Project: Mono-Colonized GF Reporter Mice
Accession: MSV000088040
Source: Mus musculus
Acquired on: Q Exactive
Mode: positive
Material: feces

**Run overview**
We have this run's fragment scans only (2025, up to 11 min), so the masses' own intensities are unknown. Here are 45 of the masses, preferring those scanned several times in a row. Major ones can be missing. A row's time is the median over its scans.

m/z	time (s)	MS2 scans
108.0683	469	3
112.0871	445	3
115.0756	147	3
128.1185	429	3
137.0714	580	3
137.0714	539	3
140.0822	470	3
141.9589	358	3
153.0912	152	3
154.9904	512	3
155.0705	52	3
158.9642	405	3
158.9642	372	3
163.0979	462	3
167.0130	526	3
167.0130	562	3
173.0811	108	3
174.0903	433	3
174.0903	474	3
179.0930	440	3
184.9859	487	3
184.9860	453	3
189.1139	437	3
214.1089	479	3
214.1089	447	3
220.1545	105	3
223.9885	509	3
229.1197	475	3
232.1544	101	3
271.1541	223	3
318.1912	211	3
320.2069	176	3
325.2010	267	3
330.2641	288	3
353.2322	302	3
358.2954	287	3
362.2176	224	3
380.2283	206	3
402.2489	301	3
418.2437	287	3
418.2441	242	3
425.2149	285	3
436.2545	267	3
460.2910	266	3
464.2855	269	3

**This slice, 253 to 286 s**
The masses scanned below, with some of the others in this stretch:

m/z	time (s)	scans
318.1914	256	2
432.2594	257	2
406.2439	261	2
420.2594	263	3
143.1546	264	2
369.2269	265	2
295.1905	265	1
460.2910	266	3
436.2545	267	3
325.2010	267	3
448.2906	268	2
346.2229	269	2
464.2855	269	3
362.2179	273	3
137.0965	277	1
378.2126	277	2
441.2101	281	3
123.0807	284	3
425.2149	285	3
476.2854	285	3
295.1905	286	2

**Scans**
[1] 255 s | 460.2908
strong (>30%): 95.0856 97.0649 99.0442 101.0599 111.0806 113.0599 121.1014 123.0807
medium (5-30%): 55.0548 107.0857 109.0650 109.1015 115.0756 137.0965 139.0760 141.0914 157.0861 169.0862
Tentative composition C23H42NO8+. Estimated probability 0.80.
Peak formulas, by exact mass: 169.0862 C9H13O3+; 157.0861 C8H13O3+; 141.0914 C8H13O2+; 139.0760 C8H11O2+; 115.0756 C6H11O2+; 113.0599 C6H9O2+; 111.0806 C7H11O+; 109.1015 C8H13+; 109.0650 C7H9O+; 107.0857 C8H11+; 101.0599 C5H9O2+; 99.0442 C5H7O2+; 97.0649 C6H9O+; 95.0856 C7H11+; 55.0548 C4H7+

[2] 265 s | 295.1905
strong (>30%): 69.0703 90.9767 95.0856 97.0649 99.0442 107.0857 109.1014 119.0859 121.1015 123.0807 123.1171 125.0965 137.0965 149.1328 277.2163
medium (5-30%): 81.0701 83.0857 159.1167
Composition C17H27O4+; not identified further. Estimated probability 0.99.
Peak formulas, by exact mass: 159.1167 C12H15+; 149.1328 C11H17+; 125.0965 C8H13O+; 123.1171 C9H15+; 119.0859 C9H11+; 109.1014 C8H13+; 107.0857 C8H11+; 99.0442 C5H7O2+; 97.0649 C6H9O+; 95.0856 C7H11+; 83.0857 C6H11+; 81.0701 C6H9+; 69.0703 C5H9+

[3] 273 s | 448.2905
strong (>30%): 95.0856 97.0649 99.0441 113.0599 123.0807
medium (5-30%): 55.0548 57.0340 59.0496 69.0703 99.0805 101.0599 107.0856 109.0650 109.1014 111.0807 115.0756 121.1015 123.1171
Ion C22H42NO8+, likely [M+NH4]+ of C22H38O8; structure open. Estimated probability 0.95.
Peak formulas, by exact mass: 123.1171 C9H15+; 115.0756 C6H11O2+; 113.0599 C6H9O2+; 111.0807 C7H11O+; 109.1014 C8H13+; 109.0650 C7H9O+; 107.0856 C8H11+; 101.0599 C5H9O2+; 99.0805 C6H11O+; 99.0441 C5H7O2+; 97.0649 C6H9O+; 95.0856 C7H11+; 69.0703 C5H9+; 59.0496 C3H7O+; 57.0340 C3H5O+; 55.0548 C4H7+

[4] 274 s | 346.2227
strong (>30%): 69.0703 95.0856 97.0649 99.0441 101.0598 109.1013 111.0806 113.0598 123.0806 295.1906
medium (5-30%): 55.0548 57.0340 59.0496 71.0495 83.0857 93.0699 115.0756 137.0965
Composition C17H32NO6+; not identified further. Estimated probability 0.99.
Peak formulas, by exact mass: 115.0756 C6H11O2+; 113.0598 C6H9O2+; 111.0806 C7H11O+; 109.1013 C8H13+; 101.0598 C5H9O2+; 99.0441 C5H7O2+; 97.0649 C6H9O+; 95.0856 C7H11+; 93.0699 C7H9+; 83.0857 C6H11+; 71.0495 C4H7O+; 69.0703 C5H9+; 59.0496 C3H7O+; 57.0340 C3H5O+; 55.0548 C4H7+

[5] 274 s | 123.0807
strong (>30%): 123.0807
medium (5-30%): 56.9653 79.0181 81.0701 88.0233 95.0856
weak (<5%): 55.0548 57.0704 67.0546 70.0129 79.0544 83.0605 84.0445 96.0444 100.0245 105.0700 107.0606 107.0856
Ion C8H11O+, likely [M+H]+ of C8H10O; structure open. Estimated probability 0.98.
Peak formulas, by exact mass: 105.0700 C8H9+ loss of H2O; 95.0856 C7H11+ loss of CO; 81.0701 C6H9+ loss of C2H2O; 79.0544 C6H7+ loss of C2H4O; 79.0181 C5H3O+ loss of C3H8; 67.0546 C5H7+ loss of C3H4O

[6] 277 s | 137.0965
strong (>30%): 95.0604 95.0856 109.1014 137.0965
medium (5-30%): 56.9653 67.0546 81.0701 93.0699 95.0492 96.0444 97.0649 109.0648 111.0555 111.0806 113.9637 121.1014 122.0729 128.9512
Composition C9H13O+; not identified further. Estimated probability 1.00.
Peak formulas, by exact mass: 122.0729 C8H10O+•; 111.0806 C7H11O+ loss of C2H2; 109.1014 C8H13+ loss of CO; 109.0648 C7H9O+ loss of C2H4; 97.0649 C6H9O+ loss of C3H4; 95.0856 C7H11+ loss of C2H2O; 95.0492 C6H7O+ loss of C3H6; 93.0699 C7H9+ loss of C2H4O; 81.0701 C6H9+ loss of C3H4O; 67.0546 C5H7+ loss of C4H6O

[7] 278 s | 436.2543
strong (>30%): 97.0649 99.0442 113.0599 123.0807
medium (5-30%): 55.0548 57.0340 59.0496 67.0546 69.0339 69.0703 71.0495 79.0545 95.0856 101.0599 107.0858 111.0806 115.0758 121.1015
Ion C20H38NO9+, likely [M+NH4]+ of C20H34O9; structure open. Estimated probability 0.94.
Peak formulas, by exact mass: 115.0758 C6H11O2+; 113.0599 C6H9O2+; 111.0806 C7H11O+; 107.0858 C8H11+; 101.0599 C5H9O2+; 99.0442 C5H7O2+; 97.0649 C6H9O+; 95.0856 C7H11+; 79.0545 C6H7+; 71.0495 C4H7O+; 69.0703 C5H9+; 69.0339 C4H5O+; 67.0546 C5H7+; 59.0496 C3H7O+; 57.0340 C3H5O+; 55.0548 C4H7+

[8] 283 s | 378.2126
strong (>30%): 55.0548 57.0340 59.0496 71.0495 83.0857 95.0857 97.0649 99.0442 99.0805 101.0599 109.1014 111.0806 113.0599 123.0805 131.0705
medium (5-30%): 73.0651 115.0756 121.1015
Tentative composition C17H32NO8+. Estimated probability 0.77.
Peak formulas, by exact mass: 131.0705 C6H11O3+; 115.0756 C6H11O2+; 113.0599 C6H9O2+; 111.0806 C7H11O+; 109.1014 C8H13+; 101.0599 C5H9O2+; 99.0805 C6H11O+; 99.0442 C5H7O2+; 97.0649 C6H9O+; 95.0857 C7H11+; 83.0857 C6H11+; 73.0651 C4H9O+; 71.0495 C4H7O+; 59.0496 C3H7O+; 57.0340 C3H5O+; 55.0548 C4H7+

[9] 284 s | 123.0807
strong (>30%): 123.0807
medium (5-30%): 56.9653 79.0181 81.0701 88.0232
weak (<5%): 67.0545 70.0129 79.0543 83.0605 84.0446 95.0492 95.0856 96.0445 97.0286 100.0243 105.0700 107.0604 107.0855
Ion C8H11O+, likely [M+H]+ of C8H10O; structure open. Estimated probability 0.99.
Peak formulas, by exact mass: 105.0700 C8H9+ loss of H2O; 95.0856 C7H11+ loss of CO; 81.0701 C6H9+ loss of C2H2O; 79.0543 C6H7+ loss of C2H4O; 79.0181 C5H3O+ loss of C3H8; 67.0545 C5H7+ loss of C3H4O

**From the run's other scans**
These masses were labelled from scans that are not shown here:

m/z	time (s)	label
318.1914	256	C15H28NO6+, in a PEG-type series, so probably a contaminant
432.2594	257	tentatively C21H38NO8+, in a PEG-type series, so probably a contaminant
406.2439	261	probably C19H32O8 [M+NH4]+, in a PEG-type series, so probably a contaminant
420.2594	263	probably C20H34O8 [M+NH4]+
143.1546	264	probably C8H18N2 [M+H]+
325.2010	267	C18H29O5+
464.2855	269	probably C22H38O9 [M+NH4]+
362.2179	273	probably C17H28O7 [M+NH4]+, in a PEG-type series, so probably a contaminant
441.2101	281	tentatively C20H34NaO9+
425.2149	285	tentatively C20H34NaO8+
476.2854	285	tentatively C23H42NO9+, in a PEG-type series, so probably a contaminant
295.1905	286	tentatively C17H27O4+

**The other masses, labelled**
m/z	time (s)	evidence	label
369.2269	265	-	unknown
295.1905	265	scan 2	C17H27O4+
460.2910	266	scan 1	tentatively C23H42NO8+
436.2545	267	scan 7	probably C20H34O9 [M+NH4]+
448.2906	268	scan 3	probably C22H38O8 [M+NH4]+
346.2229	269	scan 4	C17H32NO6+
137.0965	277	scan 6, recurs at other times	C9H13O+ (perhaps background, or a peak's tail)
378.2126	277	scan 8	tentatively C17H32NO8+
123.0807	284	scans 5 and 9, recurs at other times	probably C8H10O [M+H]+ (perhaps background, or a peak's tail)